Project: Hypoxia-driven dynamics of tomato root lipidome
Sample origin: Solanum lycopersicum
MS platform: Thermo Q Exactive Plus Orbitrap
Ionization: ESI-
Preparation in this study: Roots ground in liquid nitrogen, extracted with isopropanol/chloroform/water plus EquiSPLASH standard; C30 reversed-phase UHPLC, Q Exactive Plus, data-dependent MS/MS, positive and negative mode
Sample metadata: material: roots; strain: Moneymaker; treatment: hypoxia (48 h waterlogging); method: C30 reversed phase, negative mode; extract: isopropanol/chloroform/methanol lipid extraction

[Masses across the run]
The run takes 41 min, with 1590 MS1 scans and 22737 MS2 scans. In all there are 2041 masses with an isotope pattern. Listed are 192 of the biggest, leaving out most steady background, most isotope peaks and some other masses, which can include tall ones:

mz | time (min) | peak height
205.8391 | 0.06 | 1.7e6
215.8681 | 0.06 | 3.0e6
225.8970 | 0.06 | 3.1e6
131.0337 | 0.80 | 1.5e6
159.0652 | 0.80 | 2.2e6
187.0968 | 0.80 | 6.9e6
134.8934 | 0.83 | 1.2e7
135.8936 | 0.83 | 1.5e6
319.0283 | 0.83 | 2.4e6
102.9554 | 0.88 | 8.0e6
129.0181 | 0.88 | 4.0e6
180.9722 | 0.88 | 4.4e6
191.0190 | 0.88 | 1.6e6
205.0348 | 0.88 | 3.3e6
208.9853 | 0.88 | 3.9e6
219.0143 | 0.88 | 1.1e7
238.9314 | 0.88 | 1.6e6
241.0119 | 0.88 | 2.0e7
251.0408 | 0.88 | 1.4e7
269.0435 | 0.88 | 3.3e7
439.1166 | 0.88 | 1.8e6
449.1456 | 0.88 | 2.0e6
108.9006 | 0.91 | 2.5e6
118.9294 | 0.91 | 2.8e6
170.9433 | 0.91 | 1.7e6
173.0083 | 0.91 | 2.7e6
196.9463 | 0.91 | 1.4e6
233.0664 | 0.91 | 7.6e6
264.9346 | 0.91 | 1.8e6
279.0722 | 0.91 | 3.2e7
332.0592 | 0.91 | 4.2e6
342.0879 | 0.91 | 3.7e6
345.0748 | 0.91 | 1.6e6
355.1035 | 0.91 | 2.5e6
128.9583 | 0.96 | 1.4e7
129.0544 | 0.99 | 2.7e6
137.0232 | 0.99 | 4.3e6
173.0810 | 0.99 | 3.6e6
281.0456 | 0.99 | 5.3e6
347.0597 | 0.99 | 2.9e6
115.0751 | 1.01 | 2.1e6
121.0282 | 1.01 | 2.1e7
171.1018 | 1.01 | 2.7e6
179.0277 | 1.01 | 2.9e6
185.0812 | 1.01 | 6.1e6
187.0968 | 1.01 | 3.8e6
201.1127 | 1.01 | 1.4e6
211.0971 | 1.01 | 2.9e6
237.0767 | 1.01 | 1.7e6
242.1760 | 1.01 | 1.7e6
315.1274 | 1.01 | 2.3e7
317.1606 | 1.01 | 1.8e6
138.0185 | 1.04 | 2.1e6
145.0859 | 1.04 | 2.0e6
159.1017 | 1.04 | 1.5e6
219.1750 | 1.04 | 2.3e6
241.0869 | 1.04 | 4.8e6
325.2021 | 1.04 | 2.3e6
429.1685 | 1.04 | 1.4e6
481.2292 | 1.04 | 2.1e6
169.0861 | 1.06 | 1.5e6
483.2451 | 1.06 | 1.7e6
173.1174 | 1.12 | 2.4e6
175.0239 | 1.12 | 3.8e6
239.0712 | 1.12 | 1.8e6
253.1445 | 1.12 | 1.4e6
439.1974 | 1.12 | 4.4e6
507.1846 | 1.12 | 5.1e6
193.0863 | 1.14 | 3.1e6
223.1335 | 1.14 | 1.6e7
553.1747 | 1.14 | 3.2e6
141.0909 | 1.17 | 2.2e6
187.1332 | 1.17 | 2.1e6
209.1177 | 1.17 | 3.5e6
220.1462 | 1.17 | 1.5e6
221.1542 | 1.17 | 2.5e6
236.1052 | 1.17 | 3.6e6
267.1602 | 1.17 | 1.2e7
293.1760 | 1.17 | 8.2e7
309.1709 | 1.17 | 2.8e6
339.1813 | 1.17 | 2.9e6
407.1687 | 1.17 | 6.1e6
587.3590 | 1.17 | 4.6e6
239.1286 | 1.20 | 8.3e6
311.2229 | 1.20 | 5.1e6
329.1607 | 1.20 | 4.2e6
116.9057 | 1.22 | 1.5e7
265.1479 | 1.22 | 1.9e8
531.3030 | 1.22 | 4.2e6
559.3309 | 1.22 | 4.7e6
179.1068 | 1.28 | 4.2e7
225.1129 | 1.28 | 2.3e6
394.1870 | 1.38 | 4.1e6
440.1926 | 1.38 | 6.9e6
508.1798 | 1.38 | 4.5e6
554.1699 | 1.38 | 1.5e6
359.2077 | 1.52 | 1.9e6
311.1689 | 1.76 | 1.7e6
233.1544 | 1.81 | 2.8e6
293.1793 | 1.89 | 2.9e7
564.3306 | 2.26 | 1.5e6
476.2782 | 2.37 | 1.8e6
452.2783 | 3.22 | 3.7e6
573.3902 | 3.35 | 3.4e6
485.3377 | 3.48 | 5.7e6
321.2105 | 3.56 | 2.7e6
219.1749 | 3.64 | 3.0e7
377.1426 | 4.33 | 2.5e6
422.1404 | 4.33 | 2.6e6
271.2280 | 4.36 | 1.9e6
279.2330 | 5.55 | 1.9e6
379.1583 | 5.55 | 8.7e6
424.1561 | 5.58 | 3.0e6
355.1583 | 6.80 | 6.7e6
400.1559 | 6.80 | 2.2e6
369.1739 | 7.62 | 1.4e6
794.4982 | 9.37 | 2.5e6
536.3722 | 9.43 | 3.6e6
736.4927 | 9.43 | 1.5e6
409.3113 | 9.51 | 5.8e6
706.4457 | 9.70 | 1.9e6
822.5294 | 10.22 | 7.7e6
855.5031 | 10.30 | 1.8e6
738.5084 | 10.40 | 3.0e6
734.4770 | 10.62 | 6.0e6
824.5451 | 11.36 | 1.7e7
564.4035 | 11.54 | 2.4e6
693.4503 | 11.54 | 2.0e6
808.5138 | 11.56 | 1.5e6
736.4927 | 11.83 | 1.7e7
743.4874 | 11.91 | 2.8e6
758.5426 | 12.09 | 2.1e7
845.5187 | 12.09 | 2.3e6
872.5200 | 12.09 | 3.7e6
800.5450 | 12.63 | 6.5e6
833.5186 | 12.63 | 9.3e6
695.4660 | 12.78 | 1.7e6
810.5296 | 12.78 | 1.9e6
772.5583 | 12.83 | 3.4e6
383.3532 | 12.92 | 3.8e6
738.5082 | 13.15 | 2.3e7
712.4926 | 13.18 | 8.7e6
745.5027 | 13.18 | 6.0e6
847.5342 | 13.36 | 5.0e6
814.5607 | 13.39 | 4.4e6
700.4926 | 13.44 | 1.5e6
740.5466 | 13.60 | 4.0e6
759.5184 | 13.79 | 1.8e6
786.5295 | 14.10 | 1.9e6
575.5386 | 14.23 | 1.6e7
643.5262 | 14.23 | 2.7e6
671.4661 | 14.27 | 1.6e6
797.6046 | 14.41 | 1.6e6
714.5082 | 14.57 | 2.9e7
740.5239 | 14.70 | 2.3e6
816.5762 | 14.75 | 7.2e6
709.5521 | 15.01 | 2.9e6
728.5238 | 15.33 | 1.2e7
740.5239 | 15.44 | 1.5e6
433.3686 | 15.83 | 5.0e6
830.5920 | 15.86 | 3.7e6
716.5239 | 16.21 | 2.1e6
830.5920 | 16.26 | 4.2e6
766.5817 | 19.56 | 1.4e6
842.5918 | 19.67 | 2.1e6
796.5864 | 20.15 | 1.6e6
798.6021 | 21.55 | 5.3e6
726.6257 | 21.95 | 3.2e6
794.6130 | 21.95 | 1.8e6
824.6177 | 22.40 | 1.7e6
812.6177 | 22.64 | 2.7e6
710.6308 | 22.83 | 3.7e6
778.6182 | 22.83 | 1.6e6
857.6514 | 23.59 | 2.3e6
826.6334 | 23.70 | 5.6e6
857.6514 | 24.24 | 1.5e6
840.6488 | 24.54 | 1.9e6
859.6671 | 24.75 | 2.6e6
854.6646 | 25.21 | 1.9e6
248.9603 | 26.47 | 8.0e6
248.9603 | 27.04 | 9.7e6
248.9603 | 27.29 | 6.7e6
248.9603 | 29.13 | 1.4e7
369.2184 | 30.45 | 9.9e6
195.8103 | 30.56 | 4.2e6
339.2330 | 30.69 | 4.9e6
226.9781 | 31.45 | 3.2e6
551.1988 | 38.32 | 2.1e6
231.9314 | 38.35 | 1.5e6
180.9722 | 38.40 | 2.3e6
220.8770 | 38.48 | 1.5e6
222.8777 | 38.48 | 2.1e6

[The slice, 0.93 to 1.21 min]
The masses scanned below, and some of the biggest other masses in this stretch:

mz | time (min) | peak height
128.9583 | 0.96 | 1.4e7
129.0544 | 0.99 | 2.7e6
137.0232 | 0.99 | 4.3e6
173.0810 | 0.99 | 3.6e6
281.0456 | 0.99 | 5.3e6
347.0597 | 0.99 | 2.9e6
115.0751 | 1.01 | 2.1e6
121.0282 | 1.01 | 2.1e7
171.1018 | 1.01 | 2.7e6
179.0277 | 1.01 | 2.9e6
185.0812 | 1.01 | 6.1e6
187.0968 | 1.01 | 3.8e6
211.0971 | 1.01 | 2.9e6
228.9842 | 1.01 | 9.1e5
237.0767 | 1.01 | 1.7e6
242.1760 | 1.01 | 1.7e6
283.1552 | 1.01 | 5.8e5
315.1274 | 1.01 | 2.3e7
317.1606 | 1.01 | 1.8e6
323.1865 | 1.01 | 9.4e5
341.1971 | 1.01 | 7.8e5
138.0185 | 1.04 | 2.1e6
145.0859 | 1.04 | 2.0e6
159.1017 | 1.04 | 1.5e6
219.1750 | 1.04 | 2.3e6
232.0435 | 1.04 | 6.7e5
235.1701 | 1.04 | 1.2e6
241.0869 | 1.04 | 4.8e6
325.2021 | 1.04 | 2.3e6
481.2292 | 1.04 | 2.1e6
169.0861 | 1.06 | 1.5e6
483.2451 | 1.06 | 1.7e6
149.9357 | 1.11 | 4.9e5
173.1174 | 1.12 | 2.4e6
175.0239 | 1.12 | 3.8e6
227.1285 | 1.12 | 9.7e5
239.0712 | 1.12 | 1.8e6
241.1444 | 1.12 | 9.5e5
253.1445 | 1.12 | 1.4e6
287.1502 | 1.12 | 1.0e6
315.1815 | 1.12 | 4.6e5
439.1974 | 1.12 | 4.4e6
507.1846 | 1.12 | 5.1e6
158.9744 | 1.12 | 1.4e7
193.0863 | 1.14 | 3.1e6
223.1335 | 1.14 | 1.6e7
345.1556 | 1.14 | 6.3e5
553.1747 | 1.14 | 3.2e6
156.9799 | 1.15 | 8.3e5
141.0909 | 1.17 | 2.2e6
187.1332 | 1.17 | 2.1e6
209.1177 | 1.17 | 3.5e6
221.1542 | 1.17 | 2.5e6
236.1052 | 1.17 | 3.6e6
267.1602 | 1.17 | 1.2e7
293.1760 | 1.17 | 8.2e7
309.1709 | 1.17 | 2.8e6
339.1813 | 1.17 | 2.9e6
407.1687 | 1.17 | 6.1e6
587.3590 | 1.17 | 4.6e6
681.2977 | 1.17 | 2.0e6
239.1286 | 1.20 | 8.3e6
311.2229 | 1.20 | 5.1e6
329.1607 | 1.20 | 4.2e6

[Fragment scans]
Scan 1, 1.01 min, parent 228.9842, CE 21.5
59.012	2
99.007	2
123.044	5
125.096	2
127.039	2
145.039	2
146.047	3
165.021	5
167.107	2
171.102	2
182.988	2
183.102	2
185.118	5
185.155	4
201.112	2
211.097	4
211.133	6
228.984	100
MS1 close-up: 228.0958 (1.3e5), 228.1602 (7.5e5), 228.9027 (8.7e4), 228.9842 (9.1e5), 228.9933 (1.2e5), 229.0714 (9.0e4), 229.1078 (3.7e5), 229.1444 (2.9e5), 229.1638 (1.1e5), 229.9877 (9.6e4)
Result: Likely inorganic or metal-containing ion. This scan alone may not settle the call. The spectrum may be mixed.

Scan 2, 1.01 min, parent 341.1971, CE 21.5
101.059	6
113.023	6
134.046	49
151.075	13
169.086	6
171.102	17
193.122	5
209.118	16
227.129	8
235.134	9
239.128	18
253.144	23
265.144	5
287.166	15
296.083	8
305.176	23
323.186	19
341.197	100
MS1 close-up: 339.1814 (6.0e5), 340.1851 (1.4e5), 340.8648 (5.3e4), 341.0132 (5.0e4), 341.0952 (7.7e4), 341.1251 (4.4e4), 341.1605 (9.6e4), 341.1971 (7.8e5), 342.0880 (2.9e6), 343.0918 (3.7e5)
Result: Composition C18H29O6-; not identified further.
Fragment ions:
  169.086: C9H13O3-
  171.102: C9H15O3-
  193.122: C12H17O2-
  209.118: C12H17O3-
  227.129: C12H19O4-
  235.134: C14H19O3-
  239.128: C13H19O4-
  253.144: C14H21O4- (C4H8O2 lost)
  265.144: C15H21O4- (C3H8O2 lost)
  287.166: C18H23O3- (3 H2O lost)
  305.176: C18H25O4- (2 H2O lost)
  323.186: C18H27O5- (H2O lost)
  341.197: C18H29O6- precursor

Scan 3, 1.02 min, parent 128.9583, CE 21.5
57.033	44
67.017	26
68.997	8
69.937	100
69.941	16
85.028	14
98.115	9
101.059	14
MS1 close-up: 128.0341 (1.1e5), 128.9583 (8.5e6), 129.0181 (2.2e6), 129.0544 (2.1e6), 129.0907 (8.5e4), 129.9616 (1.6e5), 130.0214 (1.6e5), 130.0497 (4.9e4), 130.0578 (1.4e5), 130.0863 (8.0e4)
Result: Likely inorganic or metal-containing ion. This scan alone may not settle the call.

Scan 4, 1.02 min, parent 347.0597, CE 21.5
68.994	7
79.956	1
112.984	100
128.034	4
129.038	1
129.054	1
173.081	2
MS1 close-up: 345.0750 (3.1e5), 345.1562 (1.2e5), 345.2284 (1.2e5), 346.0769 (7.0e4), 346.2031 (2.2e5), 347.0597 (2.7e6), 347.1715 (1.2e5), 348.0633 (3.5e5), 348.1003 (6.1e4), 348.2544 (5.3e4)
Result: Ion formula probably C11H14F3O9-. This ion alone may not settle the call.

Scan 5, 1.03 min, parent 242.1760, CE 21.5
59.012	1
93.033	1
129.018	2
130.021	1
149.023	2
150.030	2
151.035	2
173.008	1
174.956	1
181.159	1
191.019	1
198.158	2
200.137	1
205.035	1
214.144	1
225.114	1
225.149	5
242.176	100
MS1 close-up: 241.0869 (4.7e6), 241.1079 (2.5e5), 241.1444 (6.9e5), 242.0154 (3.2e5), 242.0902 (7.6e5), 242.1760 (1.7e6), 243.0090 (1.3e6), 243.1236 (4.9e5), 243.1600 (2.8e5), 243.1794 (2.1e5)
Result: Ion formula probably C13H24NO3-. This scan alone may not settle the call.

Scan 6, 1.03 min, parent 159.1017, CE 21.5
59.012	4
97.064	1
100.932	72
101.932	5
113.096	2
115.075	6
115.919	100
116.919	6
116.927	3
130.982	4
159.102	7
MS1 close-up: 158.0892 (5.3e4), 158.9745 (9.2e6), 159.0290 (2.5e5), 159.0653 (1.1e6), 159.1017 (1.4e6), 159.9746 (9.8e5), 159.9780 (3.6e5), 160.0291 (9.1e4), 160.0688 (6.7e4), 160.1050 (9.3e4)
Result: Likely inorganic or metal-containing ion. The spectrum may be mixed.

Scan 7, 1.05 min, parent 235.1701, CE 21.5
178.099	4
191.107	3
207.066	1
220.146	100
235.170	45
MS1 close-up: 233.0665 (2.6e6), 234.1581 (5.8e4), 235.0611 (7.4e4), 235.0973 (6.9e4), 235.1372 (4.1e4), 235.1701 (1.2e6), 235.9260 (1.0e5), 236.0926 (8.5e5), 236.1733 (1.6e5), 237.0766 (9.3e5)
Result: C15H23O2-; most likely C15H24O2 as [M-H]-. No structure assigned.
Fragment ions:
  220.146: C14H20O2-•
  235.170: C15H23O2- precursor
Possible structures for C15H24O2 [M-H]- (probability):
  2,6-di-tert-butyl-4-methoxyphenol, COc1cc(C(C)(C)C)c(O)c(C(C)(C)C)c1 (0.22)
  2,3-dibutyl-4-methoxyphenol, CCCCc1c(O)ccc(OC)c1CCCC (0.12)
  2,5-dibutyl-4-methoxyphenol, CCCCc1cc(OC)c(CCCC)cc1O (0.09)
  2,5-Di-tert-butyl-4-methoxyphenol, COc1cc(C(C)(C)C)c(O)cc1C(C)(C)C (0.09)
  something else (0.48)

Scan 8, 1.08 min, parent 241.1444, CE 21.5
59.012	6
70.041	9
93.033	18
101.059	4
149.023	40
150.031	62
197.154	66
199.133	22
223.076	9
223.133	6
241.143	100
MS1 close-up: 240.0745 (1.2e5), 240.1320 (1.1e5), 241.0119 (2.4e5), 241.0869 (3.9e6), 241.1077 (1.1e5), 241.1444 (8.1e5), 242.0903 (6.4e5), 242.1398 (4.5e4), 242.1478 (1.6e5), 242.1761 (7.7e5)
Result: Ion formula probably C13H21O4-. The spectrum may be mixed.

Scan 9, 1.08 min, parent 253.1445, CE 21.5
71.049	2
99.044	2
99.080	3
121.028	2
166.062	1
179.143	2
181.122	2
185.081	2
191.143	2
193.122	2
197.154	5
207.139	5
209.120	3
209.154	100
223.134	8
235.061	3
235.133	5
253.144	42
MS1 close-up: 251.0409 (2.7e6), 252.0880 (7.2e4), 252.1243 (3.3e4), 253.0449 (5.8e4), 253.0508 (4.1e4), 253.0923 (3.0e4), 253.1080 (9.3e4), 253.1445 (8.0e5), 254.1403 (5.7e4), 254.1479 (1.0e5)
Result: Composition C14H21O4-; not identified further.
Fragment ions:
  197.154: C12H21O2- (C2O2 lost)
  207.139: C13H19O2- (CH2O2 lost)
  209.154: C13H21O2- (CO2 lost)
  223.134: C13H19O3- (CH2O lost)
  235.133: C14H19O3- (H2O lost)
  253.144: C14H21O4- precursor

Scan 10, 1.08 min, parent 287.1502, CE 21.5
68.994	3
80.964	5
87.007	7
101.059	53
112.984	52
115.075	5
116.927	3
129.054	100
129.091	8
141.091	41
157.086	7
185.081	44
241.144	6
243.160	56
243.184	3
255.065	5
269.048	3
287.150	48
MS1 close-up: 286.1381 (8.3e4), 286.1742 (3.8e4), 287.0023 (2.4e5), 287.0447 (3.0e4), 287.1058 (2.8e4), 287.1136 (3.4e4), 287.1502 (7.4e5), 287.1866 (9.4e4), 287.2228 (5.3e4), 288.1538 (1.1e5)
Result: Composition C14H23O6-; not identified further. This ion alone may not settle the call.

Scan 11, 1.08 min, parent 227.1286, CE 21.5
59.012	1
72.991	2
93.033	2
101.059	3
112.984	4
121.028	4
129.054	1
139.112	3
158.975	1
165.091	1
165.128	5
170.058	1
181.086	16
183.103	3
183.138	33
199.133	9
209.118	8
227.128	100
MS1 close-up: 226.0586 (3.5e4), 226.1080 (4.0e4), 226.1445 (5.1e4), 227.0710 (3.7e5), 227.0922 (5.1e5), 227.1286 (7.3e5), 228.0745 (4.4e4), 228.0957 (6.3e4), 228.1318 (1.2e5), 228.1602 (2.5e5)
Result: C12H19O4-; most likely C12H20O4 as [M-H]-. No structure assigned.
Fragment ions:
  165.128: C11H17O- (CH2O3 lost)
  181.086: C10H13O3- (C2H6O lost)
  183.103: C10H15O3- (C2H4O lost)
  183.138: C11H19O2- (CO2 lost)
  199.133: C11H19O3- (CO lost)
  209.118: C12H17O3- (H2O lost)
  227.128: C12H19O4- precursor

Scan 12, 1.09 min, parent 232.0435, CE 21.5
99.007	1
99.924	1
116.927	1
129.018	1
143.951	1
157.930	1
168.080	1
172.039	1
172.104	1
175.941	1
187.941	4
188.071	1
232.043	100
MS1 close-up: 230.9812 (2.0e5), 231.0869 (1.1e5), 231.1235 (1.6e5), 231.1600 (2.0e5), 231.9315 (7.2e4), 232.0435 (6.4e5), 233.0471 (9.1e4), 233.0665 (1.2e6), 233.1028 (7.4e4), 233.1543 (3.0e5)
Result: Likely inorganic or metal-containing ion.

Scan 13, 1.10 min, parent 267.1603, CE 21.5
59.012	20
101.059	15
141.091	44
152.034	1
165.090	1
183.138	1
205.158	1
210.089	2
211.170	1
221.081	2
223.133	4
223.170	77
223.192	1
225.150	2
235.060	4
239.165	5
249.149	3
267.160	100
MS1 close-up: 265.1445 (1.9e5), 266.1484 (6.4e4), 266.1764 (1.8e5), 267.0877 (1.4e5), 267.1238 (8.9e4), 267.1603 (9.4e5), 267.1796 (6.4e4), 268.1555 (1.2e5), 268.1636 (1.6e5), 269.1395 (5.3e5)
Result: Composition C15H23O4-; not identified further.

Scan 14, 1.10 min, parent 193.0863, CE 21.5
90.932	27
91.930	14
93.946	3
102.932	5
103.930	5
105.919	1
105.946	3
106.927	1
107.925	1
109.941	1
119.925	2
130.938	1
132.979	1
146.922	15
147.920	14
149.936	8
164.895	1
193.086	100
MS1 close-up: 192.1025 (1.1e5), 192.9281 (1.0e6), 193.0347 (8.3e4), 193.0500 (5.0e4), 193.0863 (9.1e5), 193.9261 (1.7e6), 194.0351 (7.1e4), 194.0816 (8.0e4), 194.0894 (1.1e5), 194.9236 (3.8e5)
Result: Likely inorganic or metal-containing ion. The spectrum may be mixed.

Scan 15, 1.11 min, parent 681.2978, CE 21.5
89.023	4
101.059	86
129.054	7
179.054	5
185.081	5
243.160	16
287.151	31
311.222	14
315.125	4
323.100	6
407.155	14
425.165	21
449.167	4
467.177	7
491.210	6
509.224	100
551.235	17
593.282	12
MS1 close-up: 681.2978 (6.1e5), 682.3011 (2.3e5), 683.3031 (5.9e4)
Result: C30H49O17-; most likely C29H48O15 as [M+HCOO]-. No structure assigned. Class: Saccharolipids.
Fragment ions:
  185.081: C9H13O4-
  243.160: C13H23O4-
  287.151: C14H23O6-
  315.125: C18H19O5-
  407.155: C17H27O11-
  425.165: C17H29O12-
  449.167: C19H29O12-
  467.177: C19H31O13-
  509.224: C22H37O13-
  551.235: C24H39O14-
  593.282: C27H45O14- (C3H4O3 lost)
Possible structures for C29H48O15 [M+HCOO]- (probability):
  CCC(C)C(=O)OC1C(CO)OC(OC2(CO)OC(COC(C)=O)C(O)C2O)C(OC(=O)C(C)CC)C1OC(=O)C(C)CC (0.07)
  CCCCC(=O)OC1C(CO)OC(OC2(CO)OC(CO)C(OC(C)=O)C2O)C(OC(=O)CCCC)C1OC(=O)CCCC (0.05)
  CCC(C)C(=O)OC1C(COC(C)=O)OC(OC2(CO)OC(CO)C(O)C2O)C(OC(=O)C(C)CC)C1OC(=O)C(C)CC (in silico) (0.03)
  something else (0.85)

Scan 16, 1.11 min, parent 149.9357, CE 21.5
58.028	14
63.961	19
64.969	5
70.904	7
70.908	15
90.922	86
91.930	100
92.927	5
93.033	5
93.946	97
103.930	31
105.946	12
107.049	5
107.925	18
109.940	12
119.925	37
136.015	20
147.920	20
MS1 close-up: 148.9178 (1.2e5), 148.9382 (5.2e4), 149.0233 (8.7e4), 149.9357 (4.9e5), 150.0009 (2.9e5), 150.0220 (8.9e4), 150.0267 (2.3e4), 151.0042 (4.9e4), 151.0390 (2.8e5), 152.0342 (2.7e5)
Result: Likely inorganic or metal-containing ion.

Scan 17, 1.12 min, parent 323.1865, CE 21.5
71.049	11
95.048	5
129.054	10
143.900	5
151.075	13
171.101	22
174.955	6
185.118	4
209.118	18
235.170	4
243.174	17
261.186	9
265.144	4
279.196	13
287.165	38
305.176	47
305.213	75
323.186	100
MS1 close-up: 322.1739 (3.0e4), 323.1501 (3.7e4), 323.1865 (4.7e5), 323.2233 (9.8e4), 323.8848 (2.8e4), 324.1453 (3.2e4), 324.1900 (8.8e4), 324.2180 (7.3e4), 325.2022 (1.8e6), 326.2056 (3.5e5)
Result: Appears at about the same time as scan 2, whose fragments include this mass, so it may be a piece broken off in the ion source. From this scan alone: C18H27O5-; most likely C18H28O5 as [M-H]-. No structure assigned.
Fragment ions:
  151.075: C9H11O2-
  185.118: C10H17O3-
  209.118: C12H17O3-
  235.170: C15H23O2- (C3H4O3 lost)
  243.174: C17H23O- (CH4O4 lost)
  261.186: C17H25O2- (CH2O3 lost)
  265.144: C15H21O4- (C3H6O lost)
  279.196: C17H27O3- (CO2 lost)
  287.165: C18H23O3- (2 H2O lost)
  305.176: C18H25O4- (H2O lost)
  323.186: C18H27O5- precursor

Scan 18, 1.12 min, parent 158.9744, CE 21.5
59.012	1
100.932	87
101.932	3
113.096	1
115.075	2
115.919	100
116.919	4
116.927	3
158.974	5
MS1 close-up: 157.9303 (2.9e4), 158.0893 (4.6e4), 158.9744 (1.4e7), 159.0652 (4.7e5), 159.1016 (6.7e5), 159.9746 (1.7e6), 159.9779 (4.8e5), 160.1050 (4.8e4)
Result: Likely inorganic or metal-containing ion.

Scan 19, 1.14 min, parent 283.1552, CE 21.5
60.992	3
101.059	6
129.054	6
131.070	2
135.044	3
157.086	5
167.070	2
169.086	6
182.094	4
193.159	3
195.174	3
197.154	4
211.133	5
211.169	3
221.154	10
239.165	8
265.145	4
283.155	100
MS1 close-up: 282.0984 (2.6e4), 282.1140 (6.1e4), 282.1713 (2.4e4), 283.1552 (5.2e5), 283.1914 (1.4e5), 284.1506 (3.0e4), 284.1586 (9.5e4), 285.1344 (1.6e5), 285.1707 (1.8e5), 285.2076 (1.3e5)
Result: Composition C15H23O5-; not identified further.
Fragment ions:
  157.086: C8H13O3-
  169.086: C9H13O3-
  193.159: C13H21O- (C2H2O4 lost)
  195.174: C13H23O- (C2O4 lost)
  197.154: C12H21O2- (C3H2O3 lost)
  211.133: C12H19O3- (C3H4O2 lost)
  211.169: C13H23O2- (C2O3 lost)
  221.154: C14H21O2- (CH2O3 lost)
  239.165: C14H23O3- (CO2 lost)
  265.145: C15H21O4- (H2O lost)
  283.155: C15H23O5- precursor

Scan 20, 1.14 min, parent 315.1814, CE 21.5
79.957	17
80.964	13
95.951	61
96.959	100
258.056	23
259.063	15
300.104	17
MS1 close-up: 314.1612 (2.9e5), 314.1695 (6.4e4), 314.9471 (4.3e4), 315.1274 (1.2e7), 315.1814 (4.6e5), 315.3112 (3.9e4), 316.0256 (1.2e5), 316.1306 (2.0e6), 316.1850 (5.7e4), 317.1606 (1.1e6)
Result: Ion formula probably C16H27O6-. This scan alone may not settle the call. The spectrum may be mixed.

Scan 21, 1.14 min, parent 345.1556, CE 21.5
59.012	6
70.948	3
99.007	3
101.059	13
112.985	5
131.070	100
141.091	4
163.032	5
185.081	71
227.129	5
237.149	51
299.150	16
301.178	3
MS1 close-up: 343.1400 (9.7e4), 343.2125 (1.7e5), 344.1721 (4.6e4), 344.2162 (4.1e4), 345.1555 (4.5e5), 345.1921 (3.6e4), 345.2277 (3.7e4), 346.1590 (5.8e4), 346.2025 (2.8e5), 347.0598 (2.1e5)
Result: Ion formula probably C16H25O8-.
Fragment ions:
  185.081: C9H13O4-
  227.129: C12H19O4-
  237.149: C14H21O3-
  299.150: C15H23O6- (CH2O2 lost)

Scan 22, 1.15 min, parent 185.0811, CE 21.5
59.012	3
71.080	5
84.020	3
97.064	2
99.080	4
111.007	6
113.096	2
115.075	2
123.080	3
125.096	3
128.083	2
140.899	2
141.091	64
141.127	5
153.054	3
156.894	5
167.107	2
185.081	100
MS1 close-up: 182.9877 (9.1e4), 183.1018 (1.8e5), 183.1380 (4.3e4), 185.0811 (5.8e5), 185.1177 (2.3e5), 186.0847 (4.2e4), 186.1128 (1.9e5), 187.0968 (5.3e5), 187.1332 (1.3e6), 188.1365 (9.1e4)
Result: C9H13O4-; most likely C9H14O4 as [M-H]-. No structure assigned.

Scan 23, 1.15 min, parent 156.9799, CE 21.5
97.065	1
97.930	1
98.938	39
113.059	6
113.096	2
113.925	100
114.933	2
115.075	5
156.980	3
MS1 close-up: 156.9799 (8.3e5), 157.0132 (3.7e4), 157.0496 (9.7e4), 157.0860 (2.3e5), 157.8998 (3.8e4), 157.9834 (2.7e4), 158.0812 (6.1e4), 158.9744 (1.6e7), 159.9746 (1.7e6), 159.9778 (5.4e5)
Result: Likely inorganic or metal-containing ion.

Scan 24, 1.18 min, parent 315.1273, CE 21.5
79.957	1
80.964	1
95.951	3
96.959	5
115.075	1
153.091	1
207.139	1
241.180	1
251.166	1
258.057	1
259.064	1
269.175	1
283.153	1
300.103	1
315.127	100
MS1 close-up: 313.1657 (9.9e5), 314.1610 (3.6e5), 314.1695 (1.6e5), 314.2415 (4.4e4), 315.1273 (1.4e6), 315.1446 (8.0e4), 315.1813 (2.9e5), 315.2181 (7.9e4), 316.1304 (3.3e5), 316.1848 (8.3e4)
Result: C15H23O5S-; most likely C15H24O5S as [M-H]-. No structure assigned.

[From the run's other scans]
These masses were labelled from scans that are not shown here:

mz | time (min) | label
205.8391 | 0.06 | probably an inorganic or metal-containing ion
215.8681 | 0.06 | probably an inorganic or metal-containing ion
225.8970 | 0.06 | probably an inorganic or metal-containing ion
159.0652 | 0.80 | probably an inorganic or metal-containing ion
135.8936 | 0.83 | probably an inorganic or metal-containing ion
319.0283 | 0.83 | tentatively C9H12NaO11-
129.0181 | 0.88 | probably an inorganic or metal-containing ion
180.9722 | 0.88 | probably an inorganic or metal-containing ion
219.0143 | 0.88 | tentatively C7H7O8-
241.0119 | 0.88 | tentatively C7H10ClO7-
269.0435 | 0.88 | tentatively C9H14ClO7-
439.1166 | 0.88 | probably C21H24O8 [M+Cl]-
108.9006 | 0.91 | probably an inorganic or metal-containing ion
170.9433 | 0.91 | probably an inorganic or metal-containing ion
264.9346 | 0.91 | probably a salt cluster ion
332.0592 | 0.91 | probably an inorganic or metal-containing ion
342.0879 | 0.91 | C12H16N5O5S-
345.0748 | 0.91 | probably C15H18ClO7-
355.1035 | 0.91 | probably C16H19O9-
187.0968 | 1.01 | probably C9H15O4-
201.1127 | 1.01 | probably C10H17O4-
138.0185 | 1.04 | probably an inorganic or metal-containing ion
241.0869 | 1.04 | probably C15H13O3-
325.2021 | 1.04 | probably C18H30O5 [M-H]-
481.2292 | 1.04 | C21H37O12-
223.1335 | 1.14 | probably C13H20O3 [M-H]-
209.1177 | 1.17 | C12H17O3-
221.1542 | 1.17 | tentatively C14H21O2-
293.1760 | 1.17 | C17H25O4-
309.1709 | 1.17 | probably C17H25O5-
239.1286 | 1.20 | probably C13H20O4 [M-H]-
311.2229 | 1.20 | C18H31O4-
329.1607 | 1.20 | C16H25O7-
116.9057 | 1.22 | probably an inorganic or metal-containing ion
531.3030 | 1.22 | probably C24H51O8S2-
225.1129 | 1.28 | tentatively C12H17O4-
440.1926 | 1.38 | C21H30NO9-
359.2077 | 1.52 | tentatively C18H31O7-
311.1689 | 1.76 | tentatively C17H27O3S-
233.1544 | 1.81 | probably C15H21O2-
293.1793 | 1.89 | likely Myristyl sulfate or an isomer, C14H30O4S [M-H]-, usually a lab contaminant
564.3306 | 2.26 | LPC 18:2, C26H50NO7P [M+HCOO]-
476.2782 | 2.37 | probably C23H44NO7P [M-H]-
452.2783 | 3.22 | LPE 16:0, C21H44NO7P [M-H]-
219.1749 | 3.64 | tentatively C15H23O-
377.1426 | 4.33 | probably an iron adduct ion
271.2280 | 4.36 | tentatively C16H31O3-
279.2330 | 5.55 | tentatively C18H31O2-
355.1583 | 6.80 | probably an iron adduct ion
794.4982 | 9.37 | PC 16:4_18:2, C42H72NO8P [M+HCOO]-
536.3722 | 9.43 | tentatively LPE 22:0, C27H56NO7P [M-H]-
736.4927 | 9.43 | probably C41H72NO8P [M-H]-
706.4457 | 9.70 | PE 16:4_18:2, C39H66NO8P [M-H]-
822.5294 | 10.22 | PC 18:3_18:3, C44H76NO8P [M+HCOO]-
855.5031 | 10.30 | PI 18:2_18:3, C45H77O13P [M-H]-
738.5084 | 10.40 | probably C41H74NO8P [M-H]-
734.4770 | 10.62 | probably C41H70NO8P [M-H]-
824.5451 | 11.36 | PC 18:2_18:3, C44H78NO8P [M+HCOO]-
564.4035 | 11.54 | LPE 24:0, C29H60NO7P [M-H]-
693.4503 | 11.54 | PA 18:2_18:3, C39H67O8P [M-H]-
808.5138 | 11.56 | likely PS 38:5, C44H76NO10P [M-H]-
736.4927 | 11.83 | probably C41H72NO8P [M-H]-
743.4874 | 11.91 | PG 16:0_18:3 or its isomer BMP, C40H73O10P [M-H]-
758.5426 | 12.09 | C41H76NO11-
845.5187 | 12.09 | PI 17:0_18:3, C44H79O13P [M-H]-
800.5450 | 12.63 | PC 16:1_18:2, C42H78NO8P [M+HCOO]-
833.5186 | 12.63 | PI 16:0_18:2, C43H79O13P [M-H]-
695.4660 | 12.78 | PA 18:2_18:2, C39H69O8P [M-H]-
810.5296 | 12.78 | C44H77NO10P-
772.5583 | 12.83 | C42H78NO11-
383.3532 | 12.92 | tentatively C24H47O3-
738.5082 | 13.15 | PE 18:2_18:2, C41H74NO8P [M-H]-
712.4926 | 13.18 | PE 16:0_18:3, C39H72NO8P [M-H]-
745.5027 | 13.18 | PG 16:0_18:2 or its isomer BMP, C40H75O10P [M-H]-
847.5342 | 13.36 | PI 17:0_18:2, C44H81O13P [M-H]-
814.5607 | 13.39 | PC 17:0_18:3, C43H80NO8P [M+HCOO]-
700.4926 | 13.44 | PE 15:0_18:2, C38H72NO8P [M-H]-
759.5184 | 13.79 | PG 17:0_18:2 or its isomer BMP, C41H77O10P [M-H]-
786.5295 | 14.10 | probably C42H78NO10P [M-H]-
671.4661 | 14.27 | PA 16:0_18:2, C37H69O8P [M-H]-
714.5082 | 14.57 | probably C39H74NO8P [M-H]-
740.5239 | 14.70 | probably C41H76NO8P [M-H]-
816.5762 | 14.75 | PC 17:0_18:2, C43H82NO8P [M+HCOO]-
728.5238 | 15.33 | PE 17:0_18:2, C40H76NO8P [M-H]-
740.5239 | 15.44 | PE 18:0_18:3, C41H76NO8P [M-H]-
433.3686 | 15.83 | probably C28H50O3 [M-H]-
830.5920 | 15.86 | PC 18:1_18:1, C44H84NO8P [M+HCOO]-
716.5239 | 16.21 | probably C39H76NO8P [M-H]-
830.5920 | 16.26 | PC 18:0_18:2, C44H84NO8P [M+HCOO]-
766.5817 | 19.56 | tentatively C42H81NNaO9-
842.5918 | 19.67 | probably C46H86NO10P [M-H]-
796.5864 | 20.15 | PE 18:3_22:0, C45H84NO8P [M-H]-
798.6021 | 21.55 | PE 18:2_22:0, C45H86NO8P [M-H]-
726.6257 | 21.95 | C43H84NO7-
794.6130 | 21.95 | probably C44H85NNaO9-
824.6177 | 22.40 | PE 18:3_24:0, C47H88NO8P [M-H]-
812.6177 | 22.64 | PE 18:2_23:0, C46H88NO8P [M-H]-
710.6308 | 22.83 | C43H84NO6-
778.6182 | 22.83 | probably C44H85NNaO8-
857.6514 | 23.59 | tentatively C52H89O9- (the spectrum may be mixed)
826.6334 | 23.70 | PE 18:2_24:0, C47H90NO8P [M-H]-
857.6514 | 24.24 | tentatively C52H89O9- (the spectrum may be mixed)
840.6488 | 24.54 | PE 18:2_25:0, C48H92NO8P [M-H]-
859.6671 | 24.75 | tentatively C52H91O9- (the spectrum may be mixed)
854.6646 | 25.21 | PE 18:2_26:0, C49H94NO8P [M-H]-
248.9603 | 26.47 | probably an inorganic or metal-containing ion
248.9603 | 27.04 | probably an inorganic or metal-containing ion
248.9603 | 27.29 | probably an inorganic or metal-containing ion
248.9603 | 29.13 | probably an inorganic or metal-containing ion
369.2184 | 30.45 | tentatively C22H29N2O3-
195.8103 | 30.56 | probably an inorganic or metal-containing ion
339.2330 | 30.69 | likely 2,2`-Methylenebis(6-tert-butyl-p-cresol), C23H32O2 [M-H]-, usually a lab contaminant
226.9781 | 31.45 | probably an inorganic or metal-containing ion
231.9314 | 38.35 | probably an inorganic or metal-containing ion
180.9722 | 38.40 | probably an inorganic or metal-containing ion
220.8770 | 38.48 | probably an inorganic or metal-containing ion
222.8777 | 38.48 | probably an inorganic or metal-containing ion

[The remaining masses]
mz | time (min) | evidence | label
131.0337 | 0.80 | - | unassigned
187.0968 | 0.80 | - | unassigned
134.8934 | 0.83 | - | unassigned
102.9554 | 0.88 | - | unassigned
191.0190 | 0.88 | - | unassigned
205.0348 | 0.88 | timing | probably [M-H]- of the molecule that gives 241.0119 (tentatively C7H10O7)
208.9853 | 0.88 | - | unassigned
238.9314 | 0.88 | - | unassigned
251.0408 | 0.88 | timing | probably [M+HCOO]- of the molecule that gives 241.0119 (tentatively C7H10O7)
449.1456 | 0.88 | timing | probably [M+HCOO]- of the molecule that gives 439.1166 (C21H24O8)
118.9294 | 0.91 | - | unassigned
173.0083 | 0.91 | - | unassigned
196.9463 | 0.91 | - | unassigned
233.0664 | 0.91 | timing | probably [M-H]- of the molecule that gives 269.0435 (tentatively C9H14O7)
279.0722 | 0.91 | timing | probably [M+HCOO]- of the molecule that gives 269.0435 (tentatively C9H14O7)
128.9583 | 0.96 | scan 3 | probably an inorganic or metal-containing ion
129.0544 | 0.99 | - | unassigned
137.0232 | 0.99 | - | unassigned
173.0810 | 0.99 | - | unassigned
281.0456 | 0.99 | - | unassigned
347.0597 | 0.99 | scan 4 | tentatively C11H14F3O9-
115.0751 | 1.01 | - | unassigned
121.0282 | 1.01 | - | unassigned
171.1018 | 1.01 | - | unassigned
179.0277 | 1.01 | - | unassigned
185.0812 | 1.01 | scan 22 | probably C9H14O4 [M-H]-
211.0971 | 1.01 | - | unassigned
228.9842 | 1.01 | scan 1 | probably an inorganic or metal-containing ion
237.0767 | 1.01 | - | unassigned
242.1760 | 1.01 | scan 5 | tentatively C13H24NO3-
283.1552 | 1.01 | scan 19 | C15H23O5-
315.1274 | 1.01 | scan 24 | probably C15H24O5S [M-H]-
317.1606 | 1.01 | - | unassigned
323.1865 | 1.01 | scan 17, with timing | C18H27O5-, probably an in-source fragment of the molecule that gives 341.1971 (C18H29O6-)
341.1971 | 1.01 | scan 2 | C18H29O6-
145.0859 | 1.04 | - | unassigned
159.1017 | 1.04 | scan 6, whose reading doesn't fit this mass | unassigned
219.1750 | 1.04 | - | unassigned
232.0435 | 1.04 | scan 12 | probably an inorganic or metal-containing ion
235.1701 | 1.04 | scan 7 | probably C15H24O2 [M-H]-
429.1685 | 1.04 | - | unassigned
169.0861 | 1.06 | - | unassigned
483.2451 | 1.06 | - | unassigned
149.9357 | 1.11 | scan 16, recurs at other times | probably an inorganic or metal-containing ion (perhaps background, or a peak's tail)
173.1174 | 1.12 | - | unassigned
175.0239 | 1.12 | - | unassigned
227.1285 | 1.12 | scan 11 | probably C12H20O4 [M-H]-
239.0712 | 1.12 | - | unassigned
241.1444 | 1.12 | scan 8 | tentatively C13H21O4- (the spectrum may be mixed)
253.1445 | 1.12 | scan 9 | C14H21O4-
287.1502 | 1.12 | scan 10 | probably C14H23O6-
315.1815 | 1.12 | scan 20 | tentatively C16H27O6- (the spectrum may be mixed)
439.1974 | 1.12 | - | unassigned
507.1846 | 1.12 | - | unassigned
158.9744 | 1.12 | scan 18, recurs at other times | probably an inorganic or metal-containing ion (perhaps background, or a peak's tail)
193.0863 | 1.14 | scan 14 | probably an inorganic or metal-containing ion
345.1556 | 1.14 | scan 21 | tentatively C16H25O8-
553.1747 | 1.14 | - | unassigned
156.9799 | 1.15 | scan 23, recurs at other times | probably an inorganic or metal-containing ion (perhaps background, or a peak's tail)
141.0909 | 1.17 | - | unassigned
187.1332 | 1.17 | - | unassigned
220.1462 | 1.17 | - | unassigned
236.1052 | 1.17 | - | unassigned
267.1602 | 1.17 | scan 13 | probably C15H23O4-
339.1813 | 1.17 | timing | probably [M+HCOO]- of the molecule that gives 293.1760 (C17H26O4)
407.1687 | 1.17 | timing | probably [M+CF3COO]- of the molecule that gives 293.1760 (C17H26O4)
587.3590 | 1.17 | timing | probably [2M-H]- of the molecule that gives 293.1760 (C17H26O4)
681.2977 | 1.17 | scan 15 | probably C29H48O15 [M+HCOO]-
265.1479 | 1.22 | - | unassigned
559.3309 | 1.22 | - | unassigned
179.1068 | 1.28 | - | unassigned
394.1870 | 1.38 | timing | probably [M-H]- of the molecule that gives 440.1926 (C20H29NO7)
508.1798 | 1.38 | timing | probably [M+HCOO+HCOONa]- of the molecule that gives 440.1926 (C20H29NO7)
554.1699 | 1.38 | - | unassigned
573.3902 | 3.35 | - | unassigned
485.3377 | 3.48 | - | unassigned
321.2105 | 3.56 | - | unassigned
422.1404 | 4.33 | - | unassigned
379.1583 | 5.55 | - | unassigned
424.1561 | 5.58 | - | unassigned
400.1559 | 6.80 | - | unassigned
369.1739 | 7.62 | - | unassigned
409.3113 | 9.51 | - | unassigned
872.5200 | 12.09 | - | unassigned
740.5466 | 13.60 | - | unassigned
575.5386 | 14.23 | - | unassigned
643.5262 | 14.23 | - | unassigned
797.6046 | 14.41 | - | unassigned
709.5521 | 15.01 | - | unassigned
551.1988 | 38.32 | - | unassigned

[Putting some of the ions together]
- At 0.88 min, 2 masses probably come from one molecule, C21H24O8: 439.1166 [M+Cl]- and 449.1456 [M+HCOO]-.
- At 0.88 min, 3 masses probably come from one molecule, C9H14O7: 269.0435 [M+Cl]-, 233.0664 [M-H]- and 279.0722 [M+HCOO]-.
- At 0.88 min, 3 masses probably come from one molecule, C7H10O7: 241.0119 [M+Cl]-, 205.0348 [M-H]- and 251.0408 [M+HCOO]-.
- At 1.17 min, 4 masses probably come from one molecule, C17H26O4: 293.1760 [M-H]-, 339.1813 [M+HCOO]-, 407.1687 [M+CF3COO]- and 587.3590 [2M-H]-.
- At 1.38 min, 3 masses probably come from one molecule, C20H29NO7: 440.1926 [M+HCOO]-, 394.1870 [M-H]- and 508.1798 [M+HCOO+HCOONa]-.